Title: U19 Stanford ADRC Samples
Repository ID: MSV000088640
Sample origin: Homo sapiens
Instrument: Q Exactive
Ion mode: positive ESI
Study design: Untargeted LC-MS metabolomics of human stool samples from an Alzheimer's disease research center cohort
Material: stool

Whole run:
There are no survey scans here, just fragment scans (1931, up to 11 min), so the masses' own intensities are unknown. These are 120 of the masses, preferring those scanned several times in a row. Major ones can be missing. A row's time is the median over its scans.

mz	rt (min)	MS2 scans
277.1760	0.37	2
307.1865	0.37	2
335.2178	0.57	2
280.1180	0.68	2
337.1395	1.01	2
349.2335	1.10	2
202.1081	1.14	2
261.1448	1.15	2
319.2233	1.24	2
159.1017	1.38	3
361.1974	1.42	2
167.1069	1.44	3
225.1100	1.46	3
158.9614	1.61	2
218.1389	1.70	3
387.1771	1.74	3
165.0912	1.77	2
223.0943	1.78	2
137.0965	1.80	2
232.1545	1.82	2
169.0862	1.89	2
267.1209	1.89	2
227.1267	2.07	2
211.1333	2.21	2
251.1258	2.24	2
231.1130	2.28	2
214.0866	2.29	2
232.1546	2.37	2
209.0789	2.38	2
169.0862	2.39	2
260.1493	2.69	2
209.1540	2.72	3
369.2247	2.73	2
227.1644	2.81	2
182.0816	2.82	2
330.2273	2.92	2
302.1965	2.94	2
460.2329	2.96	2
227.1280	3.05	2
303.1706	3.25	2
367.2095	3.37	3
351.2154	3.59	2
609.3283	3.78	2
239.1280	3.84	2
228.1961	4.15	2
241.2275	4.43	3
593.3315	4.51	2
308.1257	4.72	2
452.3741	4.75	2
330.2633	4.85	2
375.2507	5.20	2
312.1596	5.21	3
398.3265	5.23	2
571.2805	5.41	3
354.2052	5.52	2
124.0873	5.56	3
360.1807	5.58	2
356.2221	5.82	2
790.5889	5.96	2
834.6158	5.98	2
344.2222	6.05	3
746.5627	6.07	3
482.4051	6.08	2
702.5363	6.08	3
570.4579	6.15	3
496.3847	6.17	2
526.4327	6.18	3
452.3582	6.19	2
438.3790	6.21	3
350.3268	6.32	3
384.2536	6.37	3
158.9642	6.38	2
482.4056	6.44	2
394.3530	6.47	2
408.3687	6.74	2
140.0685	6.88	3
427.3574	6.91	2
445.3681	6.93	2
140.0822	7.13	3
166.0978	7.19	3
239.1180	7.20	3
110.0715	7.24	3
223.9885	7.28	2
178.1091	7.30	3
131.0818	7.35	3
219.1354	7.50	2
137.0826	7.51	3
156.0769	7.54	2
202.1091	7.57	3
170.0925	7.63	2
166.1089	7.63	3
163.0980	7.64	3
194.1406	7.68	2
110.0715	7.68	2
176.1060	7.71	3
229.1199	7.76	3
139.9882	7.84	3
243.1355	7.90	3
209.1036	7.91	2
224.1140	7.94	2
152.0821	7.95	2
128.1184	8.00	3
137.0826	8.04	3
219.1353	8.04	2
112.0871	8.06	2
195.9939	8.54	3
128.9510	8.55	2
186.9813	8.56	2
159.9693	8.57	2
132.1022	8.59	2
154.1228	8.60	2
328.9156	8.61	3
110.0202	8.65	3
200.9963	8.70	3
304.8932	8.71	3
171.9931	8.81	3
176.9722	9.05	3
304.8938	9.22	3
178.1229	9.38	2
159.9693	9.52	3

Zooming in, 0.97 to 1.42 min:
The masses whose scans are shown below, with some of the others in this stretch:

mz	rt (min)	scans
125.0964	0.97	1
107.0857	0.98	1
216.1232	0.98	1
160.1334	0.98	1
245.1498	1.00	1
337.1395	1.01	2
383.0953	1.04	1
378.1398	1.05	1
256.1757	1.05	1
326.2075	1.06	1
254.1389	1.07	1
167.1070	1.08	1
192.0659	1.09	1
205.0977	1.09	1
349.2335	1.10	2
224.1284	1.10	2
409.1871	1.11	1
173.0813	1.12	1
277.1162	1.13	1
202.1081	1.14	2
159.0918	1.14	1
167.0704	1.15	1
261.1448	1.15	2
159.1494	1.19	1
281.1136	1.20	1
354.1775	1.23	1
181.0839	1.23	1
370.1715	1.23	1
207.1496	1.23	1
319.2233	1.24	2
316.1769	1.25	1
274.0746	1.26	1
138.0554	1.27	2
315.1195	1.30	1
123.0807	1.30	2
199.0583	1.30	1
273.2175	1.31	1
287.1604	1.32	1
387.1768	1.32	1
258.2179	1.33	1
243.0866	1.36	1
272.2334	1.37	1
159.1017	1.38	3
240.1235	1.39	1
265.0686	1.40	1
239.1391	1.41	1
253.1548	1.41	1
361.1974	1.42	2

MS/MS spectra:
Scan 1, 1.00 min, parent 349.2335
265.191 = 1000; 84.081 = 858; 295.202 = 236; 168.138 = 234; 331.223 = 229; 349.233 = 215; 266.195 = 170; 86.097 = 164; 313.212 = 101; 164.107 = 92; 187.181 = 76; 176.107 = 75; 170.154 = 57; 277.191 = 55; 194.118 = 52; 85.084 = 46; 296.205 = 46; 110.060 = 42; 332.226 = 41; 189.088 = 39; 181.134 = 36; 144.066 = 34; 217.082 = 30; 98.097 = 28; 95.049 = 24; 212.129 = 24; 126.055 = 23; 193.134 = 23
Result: C16H33N2O6+; most likely C16H32N2O6 as [M+H]+. No structure assigned. Class: Organooxygen compounds.
Annotated peaks: 84.081: C5H10N+; 86.097: C5H12N+; 110.060: C6H8NO+; 164.107: C10H14NO+; 168.138: C10H18NO+; 170.154: C10H20NO+; 176.107: C11H14NO+; 187.181: C10H23N2O+; 265.191: C15H25N2O2+; 277.191: C16H25N2O2+; 295.202: C16H27N2O3+ loss of 3 H2O; 313.212: C16H29N2O4+ loss of 2 H2O; 331.223: C16H31N2O5+ loss of H2O; 349.233: C16H33N2O6+ (precursor)

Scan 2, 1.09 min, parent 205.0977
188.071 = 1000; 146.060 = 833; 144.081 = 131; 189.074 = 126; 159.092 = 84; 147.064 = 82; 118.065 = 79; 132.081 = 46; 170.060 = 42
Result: [M+H]+ of Tryptophan (C11H12N2O2); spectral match. c12ccccc1[nH]cc2CC(N)C(=O)O Alternative with the same formula: O=C(O)CNCc1c[nH]c2ccccc12. Belongs to Organoheterocyclic compounds / Indoles and derivatives.
Annotated peaks: 118.065: C8H8N+ loss of C3H5NO2; 132.081: C9H10N+ loss of C2H3NO2; 144.081: C10H10N+ loss of CH3NO2; 146.060: C9H8NO+ loss of C2H5NO; 159.092: C10H11N2+ loss of CH2O2; 170.060: C11H8NO+ loss of H2O + NH3; 188.071: C11H10NO2+ loss of NH3

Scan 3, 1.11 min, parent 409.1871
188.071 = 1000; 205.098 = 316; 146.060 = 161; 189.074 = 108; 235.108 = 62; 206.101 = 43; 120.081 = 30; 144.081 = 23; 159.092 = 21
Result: Elutes with scan 2, and the two masses fit one molecule, C11H12N2O2, as [M+H]+ there and [2M+H]+ here. So this ion is probably C22H25N4O4+.
Annotated peaks: 146.060: C9H8NO+; 188.071: C11H10NO2+; 205.098: C11H13N2O2+; 235.108: C12H15N2O3+

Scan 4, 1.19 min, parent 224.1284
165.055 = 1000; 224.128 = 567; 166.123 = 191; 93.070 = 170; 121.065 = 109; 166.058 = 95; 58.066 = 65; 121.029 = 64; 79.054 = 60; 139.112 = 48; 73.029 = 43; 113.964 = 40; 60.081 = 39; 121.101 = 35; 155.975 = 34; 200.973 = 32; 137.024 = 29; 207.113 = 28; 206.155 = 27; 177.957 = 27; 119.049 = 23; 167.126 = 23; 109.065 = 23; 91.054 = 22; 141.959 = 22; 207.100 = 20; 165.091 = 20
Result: Ion formula C12H18NO3+; adduct and structure open.
Annotated peaks: 58.066: C3H8N+; 73.029: C3H5O2+; 79.054: C6H7+; 93.070: C7H9+; 121.029: C7H5O2+; 121.065: C8H9O+; 139.112: C9H15O+ loss of C3H3NO2; 165.055: C9H9O3+ loss of C3H9N; 166.123: C10H16NO+ loss of C2H2O2; 224.128: C12H18NO3+ (precursor)

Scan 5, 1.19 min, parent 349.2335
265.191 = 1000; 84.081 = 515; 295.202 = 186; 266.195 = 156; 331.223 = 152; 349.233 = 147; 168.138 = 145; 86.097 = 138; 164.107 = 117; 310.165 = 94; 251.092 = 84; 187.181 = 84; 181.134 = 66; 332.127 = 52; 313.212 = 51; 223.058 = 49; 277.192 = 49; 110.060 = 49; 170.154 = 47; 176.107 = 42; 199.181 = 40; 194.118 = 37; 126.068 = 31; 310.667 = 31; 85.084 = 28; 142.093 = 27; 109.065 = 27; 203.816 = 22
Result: C16H33N2O6+; most likely C16H32N2O6 as [M+H]+. No structure assigned.
Annotated peaks: 84.081: C5H10N+; 86.097: C5H12N+; 110.060: C6H8NO+; 164.107: C10H14NO+; 168.138: C10H18NO+; 170.154: C10H20NO+; 176.107: C11H14NO+; 181.134: C10H17N2O+; 187.181: C10H23N2O+; 265.191: C15H25N2O2+; 277.192: C16H25N2O2+; 295.202: C16H27N2O3+ loss of 3 H2O; 313.212: C16H29N2O4+ loss of 2 H2O; 331.223: C16H31N2O5+ loss of H2O; 349.233: C16H33N2O6+ (precursor)

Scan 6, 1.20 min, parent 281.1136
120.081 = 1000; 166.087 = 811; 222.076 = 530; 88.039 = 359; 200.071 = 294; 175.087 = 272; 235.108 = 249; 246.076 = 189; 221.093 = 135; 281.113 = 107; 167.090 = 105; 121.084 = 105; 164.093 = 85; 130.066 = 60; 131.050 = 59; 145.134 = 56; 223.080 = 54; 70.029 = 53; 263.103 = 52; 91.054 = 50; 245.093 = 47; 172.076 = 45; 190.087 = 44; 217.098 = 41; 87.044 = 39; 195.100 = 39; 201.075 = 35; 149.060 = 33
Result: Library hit: Asp-Phe; C13H16N2O5; [M+H]+; NC(CC(=O)O)C(=O)NC(Cc1ccccc1)C(=O)O.
Annotated peaks: 70.029: C3H4NO+; 88.039: C3H6NO2+; 91.054: C7H7+ benzyl/tropylium; 120.081: C8H10N+ phenylalanine immonium; 130.066: C9H8N+; 131.050: C9H7O+; 149.060: C9H9O2+; 166.087: C9H12NO2+; 172.076: C11H10NO+; 175.087: C10H11N2O+; 190.087: C11H12NO2+ loss of C2H5NO3; 200.071: C12H10NO2+; 217.098: C12H13N2O2+ loss of CH2O2 + H2O; 221.093: C11H13N2O3+ loss of C2H4O2; 235.108: C12H15N2O3+ loss of CH2O2; 245.093: C13H13N2O3+ loss of 2 H2O; 246.076: C13H12NO4+ loss of H2O + NH3; 263.103: C13H15N2O4+ loss of H2O; 281.113: C13H17N2O5+ (precursor)

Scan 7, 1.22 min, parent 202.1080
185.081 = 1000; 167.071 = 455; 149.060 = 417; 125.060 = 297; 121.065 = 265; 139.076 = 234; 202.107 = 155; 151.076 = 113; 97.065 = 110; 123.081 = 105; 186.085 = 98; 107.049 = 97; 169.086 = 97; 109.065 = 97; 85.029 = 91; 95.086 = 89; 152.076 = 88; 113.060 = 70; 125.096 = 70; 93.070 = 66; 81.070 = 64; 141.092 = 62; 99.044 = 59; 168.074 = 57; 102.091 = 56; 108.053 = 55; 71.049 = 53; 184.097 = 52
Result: C9H16NO4+; most likely C9H12O4 as [M+NH4]+. No structure assigned.
Annotated peaks: 71.049: C4H7O+; 81.070: C6H9+; 85.029: C4H5O2+; 93.070: C7H9+; 95.086: C7H11+; 97.065: C6H9O+; 99.044: C5H7O2+; 107.049: C7H7O+; 109.065: C7H9O+ loss of C2H7NO3; 113.060: C6H9O2+ loss of C3H7NO2; 121.065: C8H9O+; 123.081: C8H11O+ loss of CH5NO3; 125.060: C7H9O2+ loss of C2H7NO2; 125.096: C8H13O+ loss of CH3NO3; 139.076: C8H11O2+ loss of CH5NO2; 141.092: C8H13O2+ loss of CH3NO2; 149.060: C9H9O2+ loss of 2 H2O + NH3; 167.071: C9H11O3+ loss of H2O + NH3; 184.097: C9H14NO3+ loss of H2O; 185.081: C9H13O4+ loss of NH3; 202.107: C9H16NO4+ (precursor)

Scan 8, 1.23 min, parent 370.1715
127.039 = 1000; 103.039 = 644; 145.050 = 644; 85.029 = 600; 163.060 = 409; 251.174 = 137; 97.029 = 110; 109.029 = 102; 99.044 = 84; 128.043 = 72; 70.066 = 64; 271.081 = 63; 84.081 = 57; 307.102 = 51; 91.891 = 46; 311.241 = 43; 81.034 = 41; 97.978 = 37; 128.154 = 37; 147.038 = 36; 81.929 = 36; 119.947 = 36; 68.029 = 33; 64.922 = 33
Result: C14H28NO10+; most likely C14H24O10 as [M+NH4]+. No structure assigned. Class: Saccharolipids.
Possible structures for C14H24O10 [M+NH4]+ (probability): CCOC1OC(COC(=O)CC(C)(O)CC(=O)O)C(O)C(O)C1O (0.23); CCOC1OC(CO)C(OC(=O)CC(C)(O)CC(=O)O)C(O)C1O (0.07); none of these (0.70)
Annotated peaks: 81.034: C5H5O+; 85.029: C4H5O2+; 97.029: C5H5O2+; 99.044: C5H7O2+; 103.039: C4H7O3+; 109.029: C6H5O2+; 127.039: C6H7O3+; 145.050: C6H9O4+; 163.060: C6H11O5+; 271.081: C12H15O7+; 307.102: C12H19O9+

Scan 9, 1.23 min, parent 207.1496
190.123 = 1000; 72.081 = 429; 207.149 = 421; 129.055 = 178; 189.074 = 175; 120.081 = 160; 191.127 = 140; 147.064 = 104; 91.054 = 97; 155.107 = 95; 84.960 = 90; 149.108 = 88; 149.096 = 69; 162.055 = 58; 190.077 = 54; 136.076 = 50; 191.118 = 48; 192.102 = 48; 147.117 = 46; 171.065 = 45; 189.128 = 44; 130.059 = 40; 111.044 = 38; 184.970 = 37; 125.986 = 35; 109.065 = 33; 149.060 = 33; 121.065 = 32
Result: C12H19N2O+; most likely C12H18N2O as [M+H]+. No structure assigned. Class: Benzene and substituted derivatives.
Possible structures for C12H18N2O [M+H]+ (probability): N-(4-aminobutyl)-2-phenylacetamide, NCCCCNC(=O)Cc1ccccc1 (in silico) (0.22); none of these (0.78)
Annotated peaks: 72.081: C4H10N+; 91.054: C7H7+; 120.081: C8H10N+ loss of C4H9NO; 136.076: C8H10NO+ loss of C4H9N; 147.117: C11H15+ loss of CH4N2O; 149.096: C10H13O+ loss of C2H6N2; 149.108: C9H13N2+ loss of C3H6O; 190.123: C12H16NO+ loss of NH3; 191.118: C11H15N2O+ loss of CH4; 207.149: C12H19N2O+ (precursor)

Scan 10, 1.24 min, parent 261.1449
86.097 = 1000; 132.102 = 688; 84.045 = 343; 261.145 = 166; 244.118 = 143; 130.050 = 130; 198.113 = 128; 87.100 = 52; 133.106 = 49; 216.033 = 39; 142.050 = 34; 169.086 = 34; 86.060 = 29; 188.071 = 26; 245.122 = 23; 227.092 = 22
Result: Level 2: gamma-Glutamylleucine | C11H20N2O5 | [M+H]+ | CC(C)CC(NC(=O)CCC(N)C(=O)O)C(=O)O No standard was run, so an isomer is possible.
Annotated peaks: 84.045: C4H6NO+; 86.060: C4H8NO+; 86.097: C5H12N+; 130.050: C5H8NO3+; 132.102: C6H14NO2+; 142.050: C6H8NO3+; 169.086: C9H13O3+ loss of C2H8N2O2; 198.113: C10H16NO3+ loss of CH5NO2; 244.118: C11H18NO5+ loss of NH3; 261.145: C11H21N2O5+ (precursor)

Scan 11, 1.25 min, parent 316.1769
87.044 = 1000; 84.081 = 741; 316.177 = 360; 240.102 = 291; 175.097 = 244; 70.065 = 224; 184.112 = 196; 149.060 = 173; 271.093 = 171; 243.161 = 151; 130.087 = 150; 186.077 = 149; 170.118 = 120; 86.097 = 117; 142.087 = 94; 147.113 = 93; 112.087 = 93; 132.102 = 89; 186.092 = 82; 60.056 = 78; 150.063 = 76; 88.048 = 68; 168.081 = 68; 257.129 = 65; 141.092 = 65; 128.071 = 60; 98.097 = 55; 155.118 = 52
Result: Ranked ion formulas (unconfirmed): C16H22N5O2+ 0.84; C15H26NO6+ 0.10. Top candidate: [M+H]+ of C16H21N5O2. Under C16H22N5O2+: fragment formulas: 257.129 C15H17N2O2+, 243.161 C14H19N4+, 186.092 C12H12NO+, 184.112 C13H14N+, 170.118 C9H16NO2+, 168.081 C12H10N+, 155.118 C8H15N2O+, 149.060 C9H9O2+, 147.113 C6H15N2O2+, 142.087 C7H12NO2+, 141.092 C8H13O2+, 132.102 C6H14NO2+, 130.087 C6H12NO2+, 128.071 C6H10NO2+, 112.087 C5H10N3+, 98.097 C6H12N+, 87.044 C4H7O2+, 86.097 C5H12N+, 84.081 C5H10N+, 70.065 C4H8N+. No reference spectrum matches.

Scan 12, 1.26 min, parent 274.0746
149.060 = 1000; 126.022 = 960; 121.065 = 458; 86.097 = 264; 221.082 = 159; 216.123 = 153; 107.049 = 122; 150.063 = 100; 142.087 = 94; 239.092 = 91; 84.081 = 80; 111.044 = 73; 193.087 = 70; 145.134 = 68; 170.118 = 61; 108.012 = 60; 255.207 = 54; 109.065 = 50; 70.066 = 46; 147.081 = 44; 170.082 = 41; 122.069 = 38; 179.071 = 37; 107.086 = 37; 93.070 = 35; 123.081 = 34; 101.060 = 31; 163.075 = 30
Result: C11H16NO5S+; most likely C11H15NO5S as [M+H]+. No structure assigned.
Possible structures for C11H15NO5S [M+H]+ (probability): O=C(CCc1cccc(O)c1)NCCS(=O)(=O)O (in silico) (0.19); none of these (0.81)
Annotated peaks: 70.066: C4H8N+; 84.081: C5H10N+; 86.097: C5H12N+; 107.049: C7H7O+; 108.012: C2H6NO2S+; 109.065: C7H9O+; 111.044: C6H7O2+; 121.065: C8H9O+; 126.022: C2H8NO3S+; 142.087: C7H12NO2+; 147.081: C10H11O+; 149.060: C9H9O2+; 170.082: C8H12NO3+; 170.118: C9H16NO2+; 193.087: C11H13O3+ loss of H3NO2S

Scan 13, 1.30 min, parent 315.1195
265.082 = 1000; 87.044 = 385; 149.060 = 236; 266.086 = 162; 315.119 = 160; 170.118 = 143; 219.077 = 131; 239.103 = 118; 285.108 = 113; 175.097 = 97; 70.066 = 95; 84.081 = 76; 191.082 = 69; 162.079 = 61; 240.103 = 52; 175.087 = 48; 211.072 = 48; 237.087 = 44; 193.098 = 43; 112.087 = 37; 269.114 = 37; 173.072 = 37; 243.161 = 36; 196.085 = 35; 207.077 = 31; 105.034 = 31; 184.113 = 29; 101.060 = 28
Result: C13H19N2O7+; most likely C13H18N2O7 as [M+H]+. No structure assigned. Class: Carboxylic acids and derivatives.
Possible structures for C13H18N2O7 [M+H]+ (probability): COC1=C(NC(CO)C(=O)O)C=C(CO)CC1=NCC(=O)O (in silico) (0.11); none of these (0.89)
Annotated peaks: 70.066: C4H8N+; 84.081: C5H10N+; 87.044: C4H7O2+; 149.060: C9H9O2+; 170.118: C9H16NO2+; 175.087: C10H11N2O+; 175.097: C8H15O4+; 191.082: C10H11N2O2+; 193.098: C10H13N2O2+; 211.072: C9H11N2O4+; 219.077: C11H11N2O3+; 237.087: C11H13N2O4+ loss of C2H6O3; 239.103: C11H15N2O4+ loss of C2H4O3; 265.082: C12H13N2O5+; 285.108: C12H17N2O6+ loss of CH2O; 315.119: C13H19N2O7+ (precursor)

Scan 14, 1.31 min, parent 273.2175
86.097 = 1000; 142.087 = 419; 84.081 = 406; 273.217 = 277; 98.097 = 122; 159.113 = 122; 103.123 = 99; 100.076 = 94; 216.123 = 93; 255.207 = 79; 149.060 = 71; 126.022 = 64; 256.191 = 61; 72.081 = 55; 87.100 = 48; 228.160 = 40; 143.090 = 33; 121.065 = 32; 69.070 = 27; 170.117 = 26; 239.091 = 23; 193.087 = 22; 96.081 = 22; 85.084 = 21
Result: C14H29N2O3+; most likely C14H28N2O3 as [M+H]+. No structure assigned.
Annotated peaks: 72.081: C4H10N+; 84.081: C5H10N+; 86.097: C5H12N+; 98.097: C6H12N+; 100.076: C5H10NO+; 103.123: C5H15N2+; 142.087: C7H12NO2+; 149.060: C9H9O2+; 159.113: C7H15N2O2+; 255.207: C14H27N2O2+ loss of H2O; 256.191: C14H26NO3+ loss of NH3; 273.217: C14H29N2O3+ (precursor)

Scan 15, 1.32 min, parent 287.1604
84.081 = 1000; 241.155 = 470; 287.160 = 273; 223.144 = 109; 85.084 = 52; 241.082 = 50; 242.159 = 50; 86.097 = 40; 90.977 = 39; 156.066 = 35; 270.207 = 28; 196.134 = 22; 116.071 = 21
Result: Ion formula probably C13H23N2O5+. Class: Carboxylic acids and derivatives.
Annotated peaks: 84.081: C5H10N+; 223.144: C12H19N2O2+ loss of CH2O2 + H2O; 241.155: C12H21N2O3+ loss of CH2O2; 287.160: C13H23N2O5+ (precursor)

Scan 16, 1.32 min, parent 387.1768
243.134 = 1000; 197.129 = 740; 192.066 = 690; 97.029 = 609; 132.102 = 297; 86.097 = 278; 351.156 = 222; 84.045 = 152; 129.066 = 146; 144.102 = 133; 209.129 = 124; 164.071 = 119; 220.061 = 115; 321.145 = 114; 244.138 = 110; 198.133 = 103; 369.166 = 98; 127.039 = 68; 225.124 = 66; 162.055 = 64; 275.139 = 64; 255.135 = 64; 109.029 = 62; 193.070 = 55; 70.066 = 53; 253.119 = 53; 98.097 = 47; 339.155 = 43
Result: Ion formula probably C17H27N2O8+.
Annotated peaks: 70.066: C4H8N+; 84.045: C4H6NO+; 86.097: C5H12N+; 97.029: C5H5O2+; 98.097: C6H12N+; 109.029: C6H5O2+; 127.039: C6H7O3+; 129.066: C5H9N2O2+; 132.102: C6H14NO2+; 144.102: C7H14NO2+; 162.055: C9H8NO2+; 164.071: C9H10NO2+; 192.066: C10H10NO3+; 197.129: C10H17N2O2+; 209.129: C11H17N2O2+; 225.124: C11H17N2O3+; 243.134: C11H19N2O4+; 253.119: C12H17N2O4+; 255.135: C12H19N2O4+; 275.139: C15H19N2O3+; 321.145: C16H21N2O5+; 339.155: C16H23N2O6+ loss of CH4O2; 351.156: C17H23N2O6+ loss of 2 H2O; 369.166: C17H25N2O7+ loss of H2O

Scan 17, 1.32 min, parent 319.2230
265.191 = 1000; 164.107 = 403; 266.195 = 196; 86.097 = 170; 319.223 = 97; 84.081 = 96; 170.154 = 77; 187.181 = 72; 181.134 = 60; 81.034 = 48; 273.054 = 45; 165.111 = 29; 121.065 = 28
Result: Precursor loses 3 H2O to 265.191. Small ions: 170.154 C10H20NO+, 86.097 C5H12N+, 84.081 C5H10N+. Ranked ion formulas (unconfirmed): C15H31N2O5+ 0.14. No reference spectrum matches.

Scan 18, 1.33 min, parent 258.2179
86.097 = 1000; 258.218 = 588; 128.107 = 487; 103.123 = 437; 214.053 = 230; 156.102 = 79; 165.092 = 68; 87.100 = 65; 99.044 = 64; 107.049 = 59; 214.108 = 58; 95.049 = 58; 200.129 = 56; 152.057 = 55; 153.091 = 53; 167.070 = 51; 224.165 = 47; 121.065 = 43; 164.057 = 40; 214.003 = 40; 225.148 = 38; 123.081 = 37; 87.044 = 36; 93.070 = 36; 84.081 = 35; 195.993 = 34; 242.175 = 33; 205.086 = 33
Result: C13H28N3O2+; most likely C13H27N3O2 as [M+H]+. No structure assigned. Class: Carboxylic acids and derivatives.
Possible structures for C13H27N3O2 [M+H]+ (probability): CC(=O)NC(CC(C)C)C(=O)NCCCCCN (in silico) (0.10); CCC(C)C(NC(C)=O)C(=O)NCCCCCN (in silico) (0.08); none of these (0.82)
Annotated peaks: 86.097: C5H12N+; 95.049: C6H7O+; 99.044: C5H7O2+; 103.123: C5H15N2+; 107.049: C7H7O+; 121.065: C8H9O+; 128.107: C7H14NO+; 156.102: C8H14NO2+; 258.218: C13H28N3O2+ (precursor)

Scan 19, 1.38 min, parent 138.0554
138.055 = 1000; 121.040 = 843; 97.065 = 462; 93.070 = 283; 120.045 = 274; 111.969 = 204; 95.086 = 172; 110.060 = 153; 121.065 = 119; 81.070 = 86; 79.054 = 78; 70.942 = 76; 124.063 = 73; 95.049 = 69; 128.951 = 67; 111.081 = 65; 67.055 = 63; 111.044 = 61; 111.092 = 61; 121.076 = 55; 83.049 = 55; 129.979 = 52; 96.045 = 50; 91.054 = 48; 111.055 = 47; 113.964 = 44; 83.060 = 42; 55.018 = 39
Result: Ion formula probably C7H8NO2+. Much of the strong signal is not assigned to this ion.

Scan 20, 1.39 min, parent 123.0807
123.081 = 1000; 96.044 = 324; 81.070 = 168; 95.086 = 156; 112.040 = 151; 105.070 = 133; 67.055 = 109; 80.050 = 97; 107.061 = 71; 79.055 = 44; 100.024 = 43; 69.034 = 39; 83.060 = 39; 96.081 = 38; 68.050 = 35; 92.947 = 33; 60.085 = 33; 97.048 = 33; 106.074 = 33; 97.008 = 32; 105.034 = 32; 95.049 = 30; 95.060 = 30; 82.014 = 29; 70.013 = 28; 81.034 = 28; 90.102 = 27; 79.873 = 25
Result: Ion formula C8H11O+; adduct and structure open. May be an in-source fragment.

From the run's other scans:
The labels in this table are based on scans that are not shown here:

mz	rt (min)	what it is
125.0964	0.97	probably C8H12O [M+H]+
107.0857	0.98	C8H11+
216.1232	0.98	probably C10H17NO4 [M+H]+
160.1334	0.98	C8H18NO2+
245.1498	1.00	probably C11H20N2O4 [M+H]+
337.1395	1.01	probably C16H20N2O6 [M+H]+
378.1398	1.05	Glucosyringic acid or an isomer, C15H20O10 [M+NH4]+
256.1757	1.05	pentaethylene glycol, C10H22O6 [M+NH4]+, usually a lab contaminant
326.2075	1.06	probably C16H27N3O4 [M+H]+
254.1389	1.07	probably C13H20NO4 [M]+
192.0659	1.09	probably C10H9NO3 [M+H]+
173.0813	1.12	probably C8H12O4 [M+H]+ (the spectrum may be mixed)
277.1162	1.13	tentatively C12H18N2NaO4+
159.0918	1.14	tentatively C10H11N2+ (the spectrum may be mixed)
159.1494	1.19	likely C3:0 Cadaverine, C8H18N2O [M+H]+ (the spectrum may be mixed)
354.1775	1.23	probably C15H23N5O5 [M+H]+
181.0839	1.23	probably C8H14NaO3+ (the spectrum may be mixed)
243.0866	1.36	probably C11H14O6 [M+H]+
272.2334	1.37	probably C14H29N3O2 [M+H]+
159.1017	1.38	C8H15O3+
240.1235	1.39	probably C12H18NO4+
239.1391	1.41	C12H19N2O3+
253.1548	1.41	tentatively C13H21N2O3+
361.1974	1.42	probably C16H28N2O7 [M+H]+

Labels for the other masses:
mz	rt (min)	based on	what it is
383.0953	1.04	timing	probably [M+Na]+ of the molecule that gives 378.1398 (Glucosyringic acid or an isomer)
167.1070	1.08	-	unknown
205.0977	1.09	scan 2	putatively Tryptophan or an isomer, C11H12N2O2 [M+H]+
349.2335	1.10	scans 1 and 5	probably C16H32N2O6 [M+H]+
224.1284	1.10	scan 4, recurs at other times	C12H18NO3+ (perhaps background, or a peak's tail)
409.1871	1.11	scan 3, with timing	probably [2M+H]+ of the molecule that gives 205.0977 (putatively Tryptophan or an isomer)
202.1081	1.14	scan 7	probably C9H12O4 [M+NH4]+
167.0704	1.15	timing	probably [M+H-H2O]+ of the molecule that gives 202.1081 (C9H12O4)
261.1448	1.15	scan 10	putatively gamma-Glutamylleucine or an isomer, C11H20N2O5 [M+H]+
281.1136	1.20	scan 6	putatively Asp-Phe, C13H16N2O5 [M+H]+
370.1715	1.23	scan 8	probably C14H24O10 [M+NH4]+
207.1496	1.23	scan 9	probably C12H18N2O [M+H]+
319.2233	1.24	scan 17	unknown
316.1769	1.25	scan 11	unknown
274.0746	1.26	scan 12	probably C11H15NO5S [M+H]+
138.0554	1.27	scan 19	tentatively C7H8NO2+ (the spectrum may be mixed)
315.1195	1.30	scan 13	probably C13H18N2O7 [M+H]+
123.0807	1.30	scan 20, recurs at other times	probably C8H11O+ (perhaps background, or a peak's tail)
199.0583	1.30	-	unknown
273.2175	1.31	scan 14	probably C14H28N2O3 [M+H]+
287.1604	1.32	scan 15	tentatively C13H23N2O5+
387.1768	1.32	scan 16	tentatively C17H27N2O8+
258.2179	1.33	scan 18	probably C13H27N3O2 [M+H]+
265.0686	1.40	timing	probably [M+Na]+ of the molecule that gives 243.0866 (C11H14O6)

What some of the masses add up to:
- At 1.05 min, 2 masses probably come from one molecule, Glucosyringic acid or an isomer (C15H20O10): 378.1398 [M+NH4]+ and 383.0953 [M+Na]+.
- At 1.09 min, 2 masses probably come from one molecule, putatively Tryptophan or an isomer (C11H12N2O2): 205.0977 [M+H]+ and 409.1871 [2M+H]+.
- At 1.14 min, 2 masses probably come from one molecule, C9H12O4: 202.1081 [M+NH4]+ and 167.0704 [M+H-H2O]+.
- At 1.36 min, 2 masses probably come from one molecule, C11H14O6: 243.0866 [M+H]+ and 265.0686 [M+Na]+.